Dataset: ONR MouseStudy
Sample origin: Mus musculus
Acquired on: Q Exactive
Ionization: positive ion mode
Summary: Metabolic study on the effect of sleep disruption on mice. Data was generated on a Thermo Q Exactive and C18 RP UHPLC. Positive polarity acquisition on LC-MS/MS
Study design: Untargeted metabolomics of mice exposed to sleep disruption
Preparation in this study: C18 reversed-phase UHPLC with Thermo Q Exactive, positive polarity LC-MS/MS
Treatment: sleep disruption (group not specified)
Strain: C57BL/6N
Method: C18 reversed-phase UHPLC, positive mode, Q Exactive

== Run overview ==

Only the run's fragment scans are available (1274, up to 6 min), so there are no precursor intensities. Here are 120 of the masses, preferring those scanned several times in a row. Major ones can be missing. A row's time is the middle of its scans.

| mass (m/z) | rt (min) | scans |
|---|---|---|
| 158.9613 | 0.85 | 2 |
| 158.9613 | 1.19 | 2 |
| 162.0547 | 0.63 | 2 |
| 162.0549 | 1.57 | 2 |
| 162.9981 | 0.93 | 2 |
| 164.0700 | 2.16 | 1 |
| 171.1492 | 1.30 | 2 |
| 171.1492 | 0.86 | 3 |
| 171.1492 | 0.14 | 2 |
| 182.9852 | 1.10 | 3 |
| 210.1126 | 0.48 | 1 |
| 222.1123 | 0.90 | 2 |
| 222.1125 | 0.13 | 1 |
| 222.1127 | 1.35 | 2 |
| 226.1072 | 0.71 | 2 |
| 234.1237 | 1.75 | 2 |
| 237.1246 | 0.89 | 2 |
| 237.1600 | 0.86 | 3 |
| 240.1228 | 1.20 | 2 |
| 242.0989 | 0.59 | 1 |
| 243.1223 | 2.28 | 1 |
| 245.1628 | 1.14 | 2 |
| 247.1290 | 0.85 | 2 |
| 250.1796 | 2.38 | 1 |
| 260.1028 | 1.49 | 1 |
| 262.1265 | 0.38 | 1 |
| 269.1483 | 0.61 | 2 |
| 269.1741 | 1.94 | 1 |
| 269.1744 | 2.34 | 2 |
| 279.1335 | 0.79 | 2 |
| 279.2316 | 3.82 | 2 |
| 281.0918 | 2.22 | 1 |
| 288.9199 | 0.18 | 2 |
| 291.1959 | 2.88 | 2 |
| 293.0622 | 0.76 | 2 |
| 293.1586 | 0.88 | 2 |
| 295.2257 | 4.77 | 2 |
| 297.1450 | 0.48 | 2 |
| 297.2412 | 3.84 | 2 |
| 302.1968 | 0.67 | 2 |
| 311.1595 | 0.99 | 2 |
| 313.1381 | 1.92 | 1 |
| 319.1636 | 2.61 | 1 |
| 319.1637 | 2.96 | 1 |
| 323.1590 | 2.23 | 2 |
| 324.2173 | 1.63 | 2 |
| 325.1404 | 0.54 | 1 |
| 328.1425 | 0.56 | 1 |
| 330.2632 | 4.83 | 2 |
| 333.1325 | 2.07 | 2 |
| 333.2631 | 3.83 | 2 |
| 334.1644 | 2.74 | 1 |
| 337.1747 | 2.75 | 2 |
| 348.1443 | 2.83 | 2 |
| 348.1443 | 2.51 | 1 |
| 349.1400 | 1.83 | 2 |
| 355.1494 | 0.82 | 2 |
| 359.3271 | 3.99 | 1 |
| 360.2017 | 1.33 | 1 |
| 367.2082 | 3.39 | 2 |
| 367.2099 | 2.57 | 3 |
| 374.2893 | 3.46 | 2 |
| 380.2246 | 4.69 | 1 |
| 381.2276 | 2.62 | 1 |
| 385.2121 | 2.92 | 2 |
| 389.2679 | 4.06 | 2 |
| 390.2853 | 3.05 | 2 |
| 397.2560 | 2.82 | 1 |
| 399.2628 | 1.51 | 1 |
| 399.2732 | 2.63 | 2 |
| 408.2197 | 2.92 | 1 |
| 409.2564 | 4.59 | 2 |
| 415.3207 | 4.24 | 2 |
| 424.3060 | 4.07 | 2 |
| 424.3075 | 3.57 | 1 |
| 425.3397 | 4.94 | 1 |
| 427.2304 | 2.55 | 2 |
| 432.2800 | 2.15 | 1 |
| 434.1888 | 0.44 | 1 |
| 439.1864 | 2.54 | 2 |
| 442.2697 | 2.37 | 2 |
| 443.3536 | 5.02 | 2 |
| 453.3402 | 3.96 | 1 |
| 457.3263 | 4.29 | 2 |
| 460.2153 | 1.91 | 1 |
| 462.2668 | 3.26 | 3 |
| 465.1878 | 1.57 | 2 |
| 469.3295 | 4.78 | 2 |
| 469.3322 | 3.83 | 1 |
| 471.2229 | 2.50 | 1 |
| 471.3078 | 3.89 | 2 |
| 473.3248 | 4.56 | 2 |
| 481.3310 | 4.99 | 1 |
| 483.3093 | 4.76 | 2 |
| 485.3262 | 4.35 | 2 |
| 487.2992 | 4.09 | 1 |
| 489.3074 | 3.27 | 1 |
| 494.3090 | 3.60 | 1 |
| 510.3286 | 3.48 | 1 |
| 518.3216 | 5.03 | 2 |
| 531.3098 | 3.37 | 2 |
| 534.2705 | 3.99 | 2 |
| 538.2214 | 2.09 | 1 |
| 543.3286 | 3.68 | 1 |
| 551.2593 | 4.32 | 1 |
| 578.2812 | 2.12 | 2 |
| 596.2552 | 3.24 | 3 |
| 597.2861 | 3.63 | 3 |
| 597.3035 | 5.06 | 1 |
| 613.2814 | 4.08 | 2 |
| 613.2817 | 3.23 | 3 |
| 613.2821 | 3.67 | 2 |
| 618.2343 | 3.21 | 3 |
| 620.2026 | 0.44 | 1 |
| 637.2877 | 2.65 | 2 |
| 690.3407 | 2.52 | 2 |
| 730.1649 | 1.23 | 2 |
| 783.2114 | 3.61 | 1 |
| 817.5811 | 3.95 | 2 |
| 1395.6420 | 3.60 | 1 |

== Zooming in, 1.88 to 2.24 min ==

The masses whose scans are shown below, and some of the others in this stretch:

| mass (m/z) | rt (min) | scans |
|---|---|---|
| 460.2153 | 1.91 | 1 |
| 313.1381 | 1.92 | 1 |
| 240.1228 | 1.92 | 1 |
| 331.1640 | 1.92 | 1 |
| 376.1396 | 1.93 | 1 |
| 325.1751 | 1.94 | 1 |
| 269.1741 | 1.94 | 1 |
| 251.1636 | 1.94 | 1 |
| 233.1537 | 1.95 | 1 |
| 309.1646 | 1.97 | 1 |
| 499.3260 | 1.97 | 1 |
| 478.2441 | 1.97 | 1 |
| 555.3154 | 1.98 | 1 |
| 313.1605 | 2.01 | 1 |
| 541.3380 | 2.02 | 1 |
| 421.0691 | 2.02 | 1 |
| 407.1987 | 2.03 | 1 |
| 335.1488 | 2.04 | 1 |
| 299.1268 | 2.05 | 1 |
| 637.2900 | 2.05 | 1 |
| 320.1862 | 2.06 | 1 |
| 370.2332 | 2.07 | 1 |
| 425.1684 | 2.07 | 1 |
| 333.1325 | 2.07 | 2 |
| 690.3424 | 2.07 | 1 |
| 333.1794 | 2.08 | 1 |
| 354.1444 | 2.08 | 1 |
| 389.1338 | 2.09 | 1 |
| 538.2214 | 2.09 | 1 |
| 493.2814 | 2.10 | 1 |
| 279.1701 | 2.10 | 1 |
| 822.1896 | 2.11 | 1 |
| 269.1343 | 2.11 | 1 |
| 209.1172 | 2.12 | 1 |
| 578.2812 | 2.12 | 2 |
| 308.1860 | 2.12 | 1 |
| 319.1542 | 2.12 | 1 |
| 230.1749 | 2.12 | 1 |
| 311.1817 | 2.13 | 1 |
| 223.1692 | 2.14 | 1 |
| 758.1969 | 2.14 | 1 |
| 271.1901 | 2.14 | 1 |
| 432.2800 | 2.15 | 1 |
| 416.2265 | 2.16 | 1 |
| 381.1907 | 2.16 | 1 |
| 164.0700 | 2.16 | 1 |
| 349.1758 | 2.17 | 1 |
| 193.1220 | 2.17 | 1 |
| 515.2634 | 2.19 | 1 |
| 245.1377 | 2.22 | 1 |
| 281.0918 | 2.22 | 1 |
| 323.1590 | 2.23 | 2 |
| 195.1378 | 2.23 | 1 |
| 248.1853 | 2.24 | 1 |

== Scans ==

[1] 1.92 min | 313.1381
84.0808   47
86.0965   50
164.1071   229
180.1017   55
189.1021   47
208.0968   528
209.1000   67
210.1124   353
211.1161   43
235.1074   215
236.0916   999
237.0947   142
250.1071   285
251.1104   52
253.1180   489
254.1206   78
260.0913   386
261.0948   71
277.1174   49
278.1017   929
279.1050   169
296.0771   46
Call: The ion is C14H21N2O6+. Class: Carboxylic acids and derivatives.
Annotated peaks: 278.1017 C14H16NO5+ (loss of H2O + NH3); 277.1174 C14H17N2O4+ (loss of 2 H2O); 260.0913 C14H14NO4+ (loss of 2 H2O + NH3); 253.1180 C12H17N2O4+ (loss of C2H4O2); 250.1071 C13H16NO4+ (loss of CH5NO2); 236.0916 C12H14NO4+ (loss of C2H7NO2); 235.1074 C12H15N2O3+ (loss of C2H6O3); 210.1124 C11H16NO3+ (loss of C3H5NO3); 208.0968 C11H14NO3+ (loss of C3H7NO3); 189.1021 C11H13N2O+ (loss of C3H8O5); 180.1017 C10H14NO2+ (loss of C4H7NO4); 164.1071 C10H14NO+ (loss of C4H7NO5); 86.0965 C5H12N+; 84.0808 C5H10N+

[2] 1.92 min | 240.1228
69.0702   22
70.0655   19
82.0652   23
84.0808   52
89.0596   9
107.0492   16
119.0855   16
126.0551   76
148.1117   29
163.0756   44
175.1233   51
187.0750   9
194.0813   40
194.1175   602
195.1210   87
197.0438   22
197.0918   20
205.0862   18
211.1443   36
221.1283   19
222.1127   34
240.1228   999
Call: C12H18NO4+; most likely C12H17NO4 as [M+H]+. No structure assigned. Class: Carboxylic acids and derivatives.
Annotated peaks: 240.1228 C12H18NO4+ precursor; 222.1127 C12H16NO3+ (loss of H2O); 194.1175 C11H16NO2+ (loss of CH2O2); 194.0813 C10H12NO3+ (loss of C2H6O); 163.0756 C10H11O2+ (loss of C2H7NO2); 148.1117 C10H14N+ (loss of C2H4O4); 126.0551 C6H8NO2+ (loss of C6H10O2); 84.0808 C5H10N+ (loss of C7H8O4)

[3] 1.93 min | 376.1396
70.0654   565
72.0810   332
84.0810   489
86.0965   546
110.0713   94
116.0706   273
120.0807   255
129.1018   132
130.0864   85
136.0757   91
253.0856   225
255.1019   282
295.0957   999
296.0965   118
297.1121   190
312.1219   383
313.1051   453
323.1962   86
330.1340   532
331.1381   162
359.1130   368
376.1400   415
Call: The ion is C19H22NO7+.
Annotated peaks: 376.1400 C19H22NO7+ precursor; 359.1130 C19H19O7+ (loss of NH3); 330.1340 C18H20NO5+ (loss of CH2O2); 313.1051 C18H17O5+ (loss of CH5NO2); 312.1219 C18H18NO4+ (loss of CH2O2 + H2O); 297.1121 C18H17O4+ (loss of CH5NO3); 295.0957 C18H15O4+; 255.1019 C16H15O3+ (loss of C3H7NO4); 253.0856 C16H13O3+ (loss of C3H9NO4); 136.0757 C8H10NO+; 130.0864 C6H12NO2+; 120.0807 C8H10N+; 116.0706 C5H10NO2+; 86.0965 C5H12N+; 84.0810 C5H10N+; 72.0810 C4H10N+; 70.0654 C4H8N+

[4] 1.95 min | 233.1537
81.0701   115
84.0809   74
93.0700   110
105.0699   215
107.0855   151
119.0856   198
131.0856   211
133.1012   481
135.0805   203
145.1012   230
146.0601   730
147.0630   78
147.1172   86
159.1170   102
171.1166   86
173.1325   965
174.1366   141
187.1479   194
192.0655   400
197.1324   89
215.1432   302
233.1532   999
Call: The ion is C15H21O2+.
Annotated peaks: 233.1532 C15H21O2+ precursor; 215.1432 C15H19O+ (loss of H2O); 197.1324 C15H17+ (loss of 2 H2O); 187.1479 C14H19+ (loss of CH2O2); 173.1325 C13H17+ (loss of C2H4O2); 171.1166 C13H15+ (loss of C2H6O2); 159.1170 C12H15+ (loss of C3H6O2); 147.1172 C11H15+ (loss of C4H6O2); 145.1012 C11H13+ (loss of C4H8O2); 135.0805 C9H11O+ (loss of C6H10O); 133.1012 C10H13+ (loss of C5H8O2); 131.0856 C10H11+ (loss of C5H10O2); 119.0856 C9H11+ (loss of C6H10O2); 107.0855 C8H11+ (loss of C7H10O2); 105.0699 C8H9+ (loss of C7H12O2); 93.0700 C7H9+ (loss of C8H12O2); 81.0701 C6H9+ (loss of C9H12O2)

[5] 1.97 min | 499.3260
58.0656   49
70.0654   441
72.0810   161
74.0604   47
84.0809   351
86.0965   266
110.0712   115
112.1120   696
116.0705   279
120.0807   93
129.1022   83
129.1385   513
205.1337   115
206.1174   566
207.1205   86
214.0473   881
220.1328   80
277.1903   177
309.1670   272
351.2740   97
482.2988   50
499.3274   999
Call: C28H43N4O4+; most likely C28H42N4O4 as [M+H]+. No structure assigned. Class: Phenols.
Candidates for C28H42N4O4 [M+H]+, with the chance of each: O=C(CCc1ccccc1O)NCCCNCCCCNCCCNC(=O)CCc1ccccc1O, p=0.21; NCCCNCCCCN(CCCNC(=O)CCc1ccc(O)cc1)C(=O)CCc1ccc(O)cc1 (in silico), p=0.03; none of these, p=0.76
Annotated peaks: 499.3274 C28H43N4O4+ precursor; 482.2988 C28H40N3O4+ (loss of NH3); 351.2740 C19H35N4O2+ (loss of C9H8O2); 277.1903 C16H25N2O2+; 220.1328 C13H18NO2+; 206.1174 C12H16NO2+; 205.1337 C12H17N2O+; 129.1385 C7H17N2+; 129.1022 C6H13N2O+; 120.0807 C8H10N+; 116.0705 C5H10NO2+; 112.1120 C7H14N+; 110.0712 C5H8N3+; 86.0965 C5H12N+; 84.0809 C5H10N+; 74.0604 C3H8NO+; 72.0810 C4H10N+; 70.0654 C4H8N+; 58.0656 C3H8N+

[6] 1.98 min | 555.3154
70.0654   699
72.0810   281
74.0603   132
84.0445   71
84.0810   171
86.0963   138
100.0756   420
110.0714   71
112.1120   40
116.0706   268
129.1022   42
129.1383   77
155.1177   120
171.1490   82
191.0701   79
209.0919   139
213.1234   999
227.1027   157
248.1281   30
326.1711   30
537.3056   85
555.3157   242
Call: C30H43N4O6+; most likely C30H42N4O6 as [M+H]+. No structure assigned. This scan alone may not settle the call.
Annotated peaks: 555.3157 C30H43N4O6+ precursor; 537.3056 C30H41N4O5+ (loss of H2O); 227.1027 C10H15N2O4+; 213.1234 C10H17N2O3+; 209.0919 C10H13N2O3+; 191.0701 C11H11O3+; 171.1490 C9H19N2O+; 155.1177 C8H15N2O+; 129.1383 C7H17N2+; 129.1022 C6H13N2O+; 116.0706 C5H10NO2+; 110.0714 C5H8N3+; 100.0756 C5H10NO+; 86.0963 C5H12N+; 84.0810 C5H10N+; 84.0445 C4H6NO+; 74.0603 C3H8NO+; 72.0810 C4H10N+; 70.0654 C4H8N+

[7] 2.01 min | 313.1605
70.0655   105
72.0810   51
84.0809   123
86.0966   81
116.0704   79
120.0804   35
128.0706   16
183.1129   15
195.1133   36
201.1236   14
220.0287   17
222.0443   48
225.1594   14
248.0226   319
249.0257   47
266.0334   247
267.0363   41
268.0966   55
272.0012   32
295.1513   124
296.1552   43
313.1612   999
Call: Losses from the precursor: H2O to 295.1513. Low-mass fragments fit 116.0704 C5H10NO2+, 86.0966 C5H12N+, 84.0809 C5H10N+, 72.0810 C4H10N+, 70.0655 C4H8N+.

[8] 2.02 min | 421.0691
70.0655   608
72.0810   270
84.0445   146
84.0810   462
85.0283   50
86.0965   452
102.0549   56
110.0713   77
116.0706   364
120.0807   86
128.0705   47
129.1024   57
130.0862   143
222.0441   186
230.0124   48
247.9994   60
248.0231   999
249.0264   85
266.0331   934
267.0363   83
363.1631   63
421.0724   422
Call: Low-mass fragments fit 120.0807 C8H10N+, 116.0706 C5H10NO2+, 102.0549 C4H8NO2+, 86.0965 C5H12N+, 84.0810 C5H10N+, 84.0445 C4H6NO+, 72.0810 C4H10N+, 70.0655 C4H8N+. Candidate ion formulas, none certain: C18H17N2O8S+, score 0.23.

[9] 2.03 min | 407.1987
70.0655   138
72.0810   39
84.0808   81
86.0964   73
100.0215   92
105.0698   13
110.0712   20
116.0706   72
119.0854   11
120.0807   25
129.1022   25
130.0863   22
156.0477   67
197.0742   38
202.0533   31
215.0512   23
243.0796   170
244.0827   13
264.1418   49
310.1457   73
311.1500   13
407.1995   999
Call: Low-mass fragments fit 120.0807 C8H10N+, 119.0854 C9H11+, 116.0706 C5H10NO2+, 105.0698 C8H9+, 86.0964 C5H12N+, 84.0808 C5H10N+, 72.0810 C4H10N+, 70.0655 C4H8N+. Candidate ion formulas, none certain: C21H31N2O4S+, score 0.20.

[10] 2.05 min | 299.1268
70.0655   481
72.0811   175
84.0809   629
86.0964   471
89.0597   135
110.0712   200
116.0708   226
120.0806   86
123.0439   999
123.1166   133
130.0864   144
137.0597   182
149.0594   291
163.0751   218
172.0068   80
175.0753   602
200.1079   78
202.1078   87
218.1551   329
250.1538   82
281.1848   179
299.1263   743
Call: Low-mass fragments fit 123.1166 C9H15+, 120.0806 C8H10N+, 116.0708 C5H10NO2+, 89.0597 C4H9O2+, 86.0964 C5H12N+, 84.0809 C5H10N+, 72.0811 C4H10N+, 70.0655 C4H8N+.

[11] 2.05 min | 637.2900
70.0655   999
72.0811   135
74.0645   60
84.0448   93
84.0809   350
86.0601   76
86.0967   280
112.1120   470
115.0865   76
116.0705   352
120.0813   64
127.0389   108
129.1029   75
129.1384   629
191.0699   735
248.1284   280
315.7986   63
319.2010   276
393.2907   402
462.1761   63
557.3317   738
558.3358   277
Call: Low-mass fragments fit 129.1384 C7H17N2+, 129.1029 C6H13N2O+, 120.0813 C8H10N+, 116.0705 C5H10NO2+, 115.0865 C5H11N2O+, 112.1120 C7H14N+, 86.0967 C5H12N+, 86.0601 C4H8NO+, 84.0809 C5H10N+, 84.0448 C4H6NO+, 72.0811 C4H10N+, 70.0655 C4H8N+.

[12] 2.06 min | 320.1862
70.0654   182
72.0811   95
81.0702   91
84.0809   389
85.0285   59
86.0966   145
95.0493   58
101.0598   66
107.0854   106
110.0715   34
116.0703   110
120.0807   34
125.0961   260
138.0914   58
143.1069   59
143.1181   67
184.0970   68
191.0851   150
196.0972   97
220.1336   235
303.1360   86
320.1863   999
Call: Candidate ion formulas, none certain: C18H26NO4+, score 0.67. Under C18H26NO4+: fragment formulas: 220.1336 C13H18NO2+, 196.0972 C10H14NO3+, 191.0851 C15H11+, 184.0970 C9H14NO3+, 143.1069 C8H15O2+, 138.0914 C8H12NO+, 125.0961 C8H13O+, 120.0807 C8H10N+, 116.0703 C5H10NO2+, 107.0854 C8H11+, 101.0598 C5H9O2+, 95.0493 C6H7O+, 86.0966 C5H12N+, 85.0285 C4H5O2+, 84.0809 C5H10N+, 81.0702 C6H9+, 72.0811 C4H10N+, 70.0654 C4H8N+.

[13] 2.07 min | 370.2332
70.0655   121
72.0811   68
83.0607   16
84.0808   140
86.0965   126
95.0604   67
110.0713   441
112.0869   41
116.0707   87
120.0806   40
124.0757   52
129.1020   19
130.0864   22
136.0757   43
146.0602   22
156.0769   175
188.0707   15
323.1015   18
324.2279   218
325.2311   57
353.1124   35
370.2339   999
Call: Best ion formula, uncertain: C18H32N3O5+. This scan alone may not settle the call.
Annotated peaks: 370.2339 C18H32N3O5+ precursor; 324.2279 C17H30N3O3+ (loss of CH2O2); 156.0769 C6H10N3O2+; 146.0602 C9H8NO+; 136.0757 C8H10NO+; 130.0864 C6H12NO2+; 129.1020 C6H13N2O+; 124.0757 C7H10NO+; 120.0806 C8H10N+; 116.0707 C5H10NO2+; 112.0869 C5H10N3+; 110.0713 C5H8N3+; 95.0604 C5H7N2+; 86.0965 C5H12N+; 84.0808 C5H10N+; 72.0811 C4H10N+; 70.0655 C4H8N+

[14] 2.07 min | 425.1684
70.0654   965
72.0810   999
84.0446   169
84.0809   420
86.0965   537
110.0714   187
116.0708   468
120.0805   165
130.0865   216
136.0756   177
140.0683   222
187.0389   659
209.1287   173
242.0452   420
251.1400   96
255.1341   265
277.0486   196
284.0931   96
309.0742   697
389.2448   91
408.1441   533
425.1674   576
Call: C23H25N2O6+; most likely C23H24N2O6 as [M+H]+. No structure assigned. This scan alone may not settle the call.
Annotated peaks: 425.1674 C23H25N2O6+ precursor; 408.1441 C23H22NO6+ (loss of NH3); 309.0742 C18H13O5+ (loss of C5H12N2O); 284.0931 C16H14NO4+ (loss of C7H11NO2); 277.0486 C17H9O4+ (loss of C6H16N2O2); 255.1341 C12H19N2O4+ (loss of C11H6O2); 251.1400 C13H19N2O3+ (loss of C10H6O3); 242.0452 C13H8NO4+ (loss of C10H17NO2); 209.1287 C11H17N2O2+; 187.0389 C11H7O3+; 136.0756 C8H10NO+; 130.0865 C6H12NO2+; 120.0805 C8H10N+; 116.0708 C5H10NO2+; 86.0965 C5H12N+; 84.0809 C5H10N+; 84.0446 C4H6NO+; 72.0810 C4H10N+; 70.0654 C4H8N+

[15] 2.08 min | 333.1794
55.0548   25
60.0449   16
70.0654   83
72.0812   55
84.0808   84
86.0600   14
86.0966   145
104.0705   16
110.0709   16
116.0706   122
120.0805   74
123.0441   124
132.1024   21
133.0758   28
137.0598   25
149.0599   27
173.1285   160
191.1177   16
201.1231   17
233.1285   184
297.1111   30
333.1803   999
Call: Best ion formula, uncertain: C18H25N2O4+.
Annotated peaks: 333.1803 C18H25N2O4+ precursor; 233.1285 C13H17N2O2+ (loss of C5H8O2); 201.1231 C9H17N2O3+ (loss of C9H8O); 191.1177 C11H15N2O+ (loss of C7H10O3); 173.1285 C8H17N2O2+ (loss of C10H8O2); 149.0599 C9H9O2+ (loss of C9H16N2O2); 137.0598 C8H9O2+ (loss of C10H16N2O2); 133.0758 C8H9N2+; 132.1024 C6H14NO2+; 123.0441 C7H7O2+; 120.0805 C8H10N+; 116.0706 C5H10NO2+; 104.0705 C4H10NO2+; 86.0966 C5H12N+; 86.0600 C4H8NO+; 84.0808 C5H10N+; 72.0812 C4H10N+; 70.0654 C4H8N+; 60.0449 C2H6NO+; 55.0548 C4H7+

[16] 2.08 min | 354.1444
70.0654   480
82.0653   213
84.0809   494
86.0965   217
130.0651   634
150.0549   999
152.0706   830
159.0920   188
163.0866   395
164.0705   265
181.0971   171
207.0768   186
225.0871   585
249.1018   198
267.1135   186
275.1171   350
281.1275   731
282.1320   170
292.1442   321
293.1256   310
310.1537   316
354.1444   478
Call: C19H20N3O4+; most likely C19H19N3O4 as [M+H]+. No structure assigned.
Candidates for C19H19N3O4 [M+H]+, with the chance of each: Cc1ncc(CO)c(C2NC(C(=O)O)Cc3c2[nH]c2ccccc32)c1O, p=0.46; Cc1ncc(CO)c(C=NC(Cc2c[nH]c3ccccc23)C(=O)O)c1O, p=0.09; O=C(O)C1=CC(=CC=NC(Cc2c[nH]c3ccccc23)C(=O)O)CCN1, p=0.03; none of these, p=0.42
Annotated peaks: 354.1444 C19H20N3O4+ precursor; 310.1537 C18H20N3O2+ (loss of CO2); 292.1442 C18H18N3O+ (loss of CH2O3); 281.1275 C17H17N2O2+ (loss of C2H3NO2); 275.1171 C18H15N2O+ (loss of CH5NO3); 267.1135 C16H15N2O2+ (loss of C3H5NO2); 249.1018 C16H13N2O+ (loss of C3H7NO3); 225.0871 C10H13N2O4+ (loss of C9H7N); 207.0768 C10H11N2O3+ (loss of C9H9NO); 181.0971 C9H13N2O2+ (loss of C10H7NO2); 164.0705 C9H10NO2+ (loss of C10H10N2O2); 163.0866 C9H11N2O+ (loss of C10H9NO3); 159.0920 C10H11N2+ (loss of C9H9NO4); 152.0706 C8H10NO2+; 150.0549 C8H8NO2+; 130.0651 C9H8N+; 86.0965 C5H12N+; 84.0809 C5H10N+; 82.0653 C5H8N+; 70.0654 C4H8N+

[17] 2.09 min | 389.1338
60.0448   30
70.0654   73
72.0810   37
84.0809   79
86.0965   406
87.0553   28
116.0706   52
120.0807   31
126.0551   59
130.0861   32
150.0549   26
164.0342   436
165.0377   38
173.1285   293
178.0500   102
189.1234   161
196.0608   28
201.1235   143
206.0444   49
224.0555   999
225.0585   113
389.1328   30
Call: C19H21N2O7+; most likely C19H20N2O7 as [M+H]+. No structure assigned. Class: Carboxylic acids and derivatives. This scan alone may not settle the call.
Annotated peaks: 389.1328 C19H21N2O7+ precursor; 224.0555 C10H10NO5+ (loss of C9H11NO2); 206.0444 C10H8NO4+ (loss of C9H13NO3); 178.0500 C9H8NO3+; 164.0342 C8H6NO3+; 126.0551 C6H8NO2+; 116.0706 C5H10NO2+; 86.0965 C5H12N+; 84.0809 C5H10N+; 70.0654 C4H8N+

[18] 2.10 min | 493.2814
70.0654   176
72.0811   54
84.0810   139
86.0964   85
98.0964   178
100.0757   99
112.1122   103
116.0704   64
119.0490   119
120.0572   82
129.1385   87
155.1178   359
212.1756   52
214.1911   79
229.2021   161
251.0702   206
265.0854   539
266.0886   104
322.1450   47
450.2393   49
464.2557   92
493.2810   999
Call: [M+H]+ of C28H36N4O4; a weak lead is O=C1C2c3cc(ccc3OC2c2ccc(O)cc2)C2CC(O)=NCCCN1CCCCNCCCN2 or something close to it.
Candidates for C28H36N4O4 [M+H]+, with the chance of each: O=C1C2c3cc(ccc3OC2c2ccc(O)cc2)C2CC(O)=NCCCN1CCCCNCCCN2, p=0.35; O=C1CC2NCCCNCCCCN(CCCN1)C(=O)C=Cc1ccc(O)c(c1)Oc1ccc2cc1, p=0.12; O=C1CC2NCCCNCCCCN(CCCN1)C(=O)C1c3c(cccc32)OC1c1ccc(O)cc1, p=0.11; O=C1CC2NCCCCNCCCN(CCCN1)C(=O)C1c3cc2ccc3OC1c1ccc(O)cc1, p=0.06; none of these, p=0.36
Annotated peaks: 493.2810 C28H37N4O4+ precursor; 464.2557 C27H34N3O4+ (loss of CH3N); 450.2393 C26H32N3O4+ (loss of C2H5N); 322.1450 C20H20NO3+ (loss of C8H17N3O); 265.0854 C17H13O3+; 251.0702 C16H11O3+; 229.2021 C11H25N4O+; 214.1911 C11H24N3O+; 212.1756 C11H22N3O+; 155.1178 C8H15N2O+; 129.1385 C7H17N2+; 119.0490 C8H7O+; 116.0704 C5H10NO2+; 112.1122 C7H14N+; 100.0757 C5H10NO+; 98.0964 C6H12N+; 86.0964 C5H12N+; 84.0810 C5H10N+; 72.0811 C4H10N+; 70.0654 C4H8N+

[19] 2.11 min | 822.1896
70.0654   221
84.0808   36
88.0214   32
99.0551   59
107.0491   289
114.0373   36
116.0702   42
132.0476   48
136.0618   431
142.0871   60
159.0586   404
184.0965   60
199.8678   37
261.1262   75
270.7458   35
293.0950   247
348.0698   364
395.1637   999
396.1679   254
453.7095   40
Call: Low-mass fragments fit 142.0871 C7H12NO2+, 99.0551 C4H7N2O+, 70.0654 C4H8N+.

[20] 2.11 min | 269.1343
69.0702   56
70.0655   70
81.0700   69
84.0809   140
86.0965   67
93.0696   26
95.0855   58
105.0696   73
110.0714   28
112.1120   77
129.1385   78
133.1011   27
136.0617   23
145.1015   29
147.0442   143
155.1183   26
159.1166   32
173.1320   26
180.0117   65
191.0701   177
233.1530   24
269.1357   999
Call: Low-mass fragments fit 159.1166 C12H15+, 145.1015 C11H13+, 133.1011 C10H13+, 105.0696 C8H9+, 95.0855 C7H11+, 93.0696 C7H9+, 81.0700 C6H9+, 70.0655 C4H8N+, 69.0702 C5H9+.

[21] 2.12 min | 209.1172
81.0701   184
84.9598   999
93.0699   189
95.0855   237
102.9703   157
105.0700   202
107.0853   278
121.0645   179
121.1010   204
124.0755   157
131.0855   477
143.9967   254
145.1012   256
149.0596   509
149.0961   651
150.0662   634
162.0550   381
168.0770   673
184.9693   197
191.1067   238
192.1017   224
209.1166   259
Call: The ion is C12H17O3+.
Annotated peaks: 209.1166 C12H17O3+ precursor; 191.1067 C12H15O2+ (loss of H2O); 149.0961 C10H13O+ (loss of C2H4O2); 149.0596 C9H9O2+ (loss of C3H8O); 145.1012 C11H13+ (loss of CH2O2 + H2O); 131.0855 C10H11+ (loss of C2H6O3); 121.0645 C8H9O+ (loss of C4H8O2); 107.0853 C8H11+ (loss of C4H6O3); 105.0700 C8H9+ (loss of C4H8O3); 95.0855 C7H11+ (loss of C5H6O3); 93.0699 C7H9+ (loss of C5H8O3); 81.0701 C6H9+ (loss of C6H8O3)

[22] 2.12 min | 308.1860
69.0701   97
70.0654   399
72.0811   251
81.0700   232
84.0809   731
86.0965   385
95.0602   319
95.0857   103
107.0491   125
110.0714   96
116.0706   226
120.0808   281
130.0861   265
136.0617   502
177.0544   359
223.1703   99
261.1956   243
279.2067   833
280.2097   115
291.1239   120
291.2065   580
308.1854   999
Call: Best ion formula, uncertain: C17H26NO4+. This scan alone may not settle the call.
Annotated peaks: 308.1854 C17H26NO4+ precursor; 223.1703 C14H23O2+ (loss of C3H3NO2); 177.0544 C10H9O3+ (loss of C7H17NO); 136.0617 C4H10NO4+ (loss of C13H16); 130.0861 C6H12NO2+ (loss of C11H14O2); 120.0808 C8H10N+ (loss of C9H16O4); 116.0706 C5H10NO2+ (loss of C12H16O2); 107.0491 C7H7O+; 95.0857 C7H11+; 86.0965 C5H12N+; 84.0809 C5H10N+; 81.0700 C6H9+; 72.0811 C4H10N+; 70.0654 C4H8N+; 69.0701 C5H9+

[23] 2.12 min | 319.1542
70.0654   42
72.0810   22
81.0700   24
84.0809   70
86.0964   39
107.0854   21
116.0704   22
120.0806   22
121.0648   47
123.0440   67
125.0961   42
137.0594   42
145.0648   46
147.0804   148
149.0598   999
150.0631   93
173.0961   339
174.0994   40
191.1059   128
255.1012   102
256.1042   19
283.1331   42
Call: Best ion formula, uncertain: C18H23O5+.
Annotated peaks: 283.1331 C18H19O3+ (loss of 2 H2O); 255.1012 C16H15O3+; 191.1059 C12H15O2+ (loss of C6H8O3); 173.0961 C12H13O+ (loss of C6H10O4); 149.0598 C9H9O2+ (loss of C9H14O3); 147.0804 C10H11O+ (loss of C8H12O4); 145.0648 C10H9O+ (loss of C8H14O4); 137.0594 C8H9O2+ (loss of C10H14O3); 125.0961 C8H13O+ (loss of C10H10O4); 123.0440 C7H7O2+ (loss of C11H16O3); 121.0648 C8H9O+ (loss of C10H14O4)

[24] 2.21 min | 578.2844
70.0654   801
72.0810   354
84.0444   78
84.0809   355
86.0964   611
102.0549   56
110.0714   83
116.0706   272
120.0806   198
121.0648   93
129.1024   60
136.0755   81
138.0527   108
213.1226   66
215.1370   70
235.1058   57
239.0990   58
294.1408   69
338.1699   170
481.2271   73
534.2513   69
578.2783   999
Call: Low-mass fragments fit 120.0806 C8H10N+, 116.0706 C5H10NO2+, 102.0549 C4H8NO2+, 86.0964 C5H12N+, 84.0809 C5H10N+, 84.0444 C4H6NO+, 72.0810 C4H10N+, 70.0654 C4H8N+.

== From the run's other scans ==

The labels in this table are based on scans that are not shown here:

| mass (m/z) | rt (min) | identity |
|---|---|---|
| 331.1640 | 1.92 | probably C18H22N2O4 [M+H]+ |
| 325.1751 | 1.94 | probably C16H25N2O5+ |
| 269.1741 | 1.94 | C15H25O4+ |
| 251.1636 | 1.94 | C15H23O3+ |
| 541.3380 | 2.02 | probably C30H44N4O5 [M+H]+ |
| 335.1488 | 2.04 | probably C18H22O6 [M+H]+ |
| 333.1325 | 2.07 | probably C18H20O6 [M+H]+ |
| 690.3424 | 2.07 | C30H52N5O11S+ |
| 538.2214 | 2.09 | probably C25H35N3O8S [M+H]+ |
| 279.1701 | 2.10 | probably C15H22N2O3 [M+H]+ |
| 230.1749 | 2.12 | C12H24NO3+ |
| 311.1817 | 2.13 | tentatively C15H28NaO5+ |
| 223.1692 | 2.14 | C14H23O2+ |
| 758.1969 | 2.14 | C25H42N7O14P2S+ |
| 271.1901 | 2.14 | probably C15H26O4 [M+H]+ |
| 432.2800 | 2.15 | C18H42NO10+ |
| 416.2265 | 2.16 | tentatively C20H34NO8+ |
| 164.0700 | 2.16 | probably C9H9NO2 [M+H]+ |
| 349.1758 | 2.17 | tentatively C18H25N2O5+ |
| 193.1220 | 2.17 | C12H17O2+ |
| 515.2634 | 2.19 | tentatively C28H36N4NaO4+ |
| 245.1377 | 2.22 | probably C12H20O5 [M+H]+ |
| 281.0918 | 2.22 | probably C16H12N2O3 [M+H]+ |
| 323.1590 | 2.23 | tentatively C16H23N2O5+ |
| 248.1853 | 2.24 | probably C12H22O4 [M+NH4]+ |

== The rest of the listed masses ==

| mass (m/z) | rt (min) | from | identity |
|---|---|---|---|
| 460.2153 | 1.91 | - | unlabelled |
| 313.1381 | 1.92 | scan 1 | C14H21N2O6+ |
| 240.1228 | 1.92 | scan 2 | probably C12H17NO4 [M+H]+ |
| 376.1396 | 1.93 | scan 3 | C19H22NO7+ |
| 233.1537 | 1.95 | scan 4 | C15H21O2+ |
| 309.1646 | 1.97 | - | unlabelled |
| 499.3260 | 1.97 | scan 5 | probably C28H42N4O4 [M+H]+ |
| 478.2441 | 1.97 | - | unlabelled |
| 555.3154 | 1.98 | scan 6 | probably C30H42N4O6 [M+H]+ |
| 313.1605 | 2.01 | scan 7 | unlabelled |
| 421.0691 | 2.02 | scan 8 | unlabelled |
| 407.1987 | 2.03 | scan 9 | unlabelled |
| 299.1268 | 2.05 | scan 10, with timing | probably [M+H-2H2O]+ of the molecule that gives 335.1488 (C18H22O6) |
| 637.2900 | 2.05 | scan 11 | unlabelled |
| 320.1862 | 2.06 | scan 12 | unlabelled |
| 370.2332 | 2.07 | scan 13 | tentatively C18H32N3O5+ |
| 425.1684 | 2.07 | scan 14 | probably C23H24N2O6 [M+H]+ |
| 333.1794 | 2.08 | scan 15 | tentatively C18H25N2O4+ |
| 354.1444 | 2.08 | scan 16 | probably C19H19N3O4 [M+H]+ |
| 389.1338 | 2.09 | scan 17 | probably C19H20N2O7 [M+H]+ |
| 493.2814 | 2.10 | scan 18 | tentatively O=C1C2c3cc(ccc3OC2c2ccc(O)cc2)C2CC(O)=NCCCN1CCCCNCCCN2 or an isomer, C28H36N4O4 [M+H]+ |
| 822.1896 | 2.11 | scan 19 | unlabelled |
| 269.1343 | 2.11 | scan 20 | unlabelled |
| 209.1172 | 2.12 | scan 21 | C12H17O3+ |
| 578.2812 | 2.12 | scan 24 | unlabelled |
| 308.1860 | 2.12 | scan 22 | tentatively C17H26NO4+ |
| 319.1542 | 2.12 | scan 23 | tentatively C18H23O5+ |
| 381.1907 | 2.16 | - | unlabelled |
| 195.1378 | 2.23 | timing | probably [M+H-2H2O]+ of the molecule that gives 248.1853 (C12H22O4) |

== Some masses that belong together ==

- At 2.04 min, 2 masses probably come from one molecule, C18H22O6: 335.1488 [M+H]+ and 299.1268 [M+H-2H2O]+.
- At 2.24 min, 2 masses probably come from one molecule, C12H22O4: 248.1853 [M+NH4]+ and 195.1378 [M+H-2H2O]+.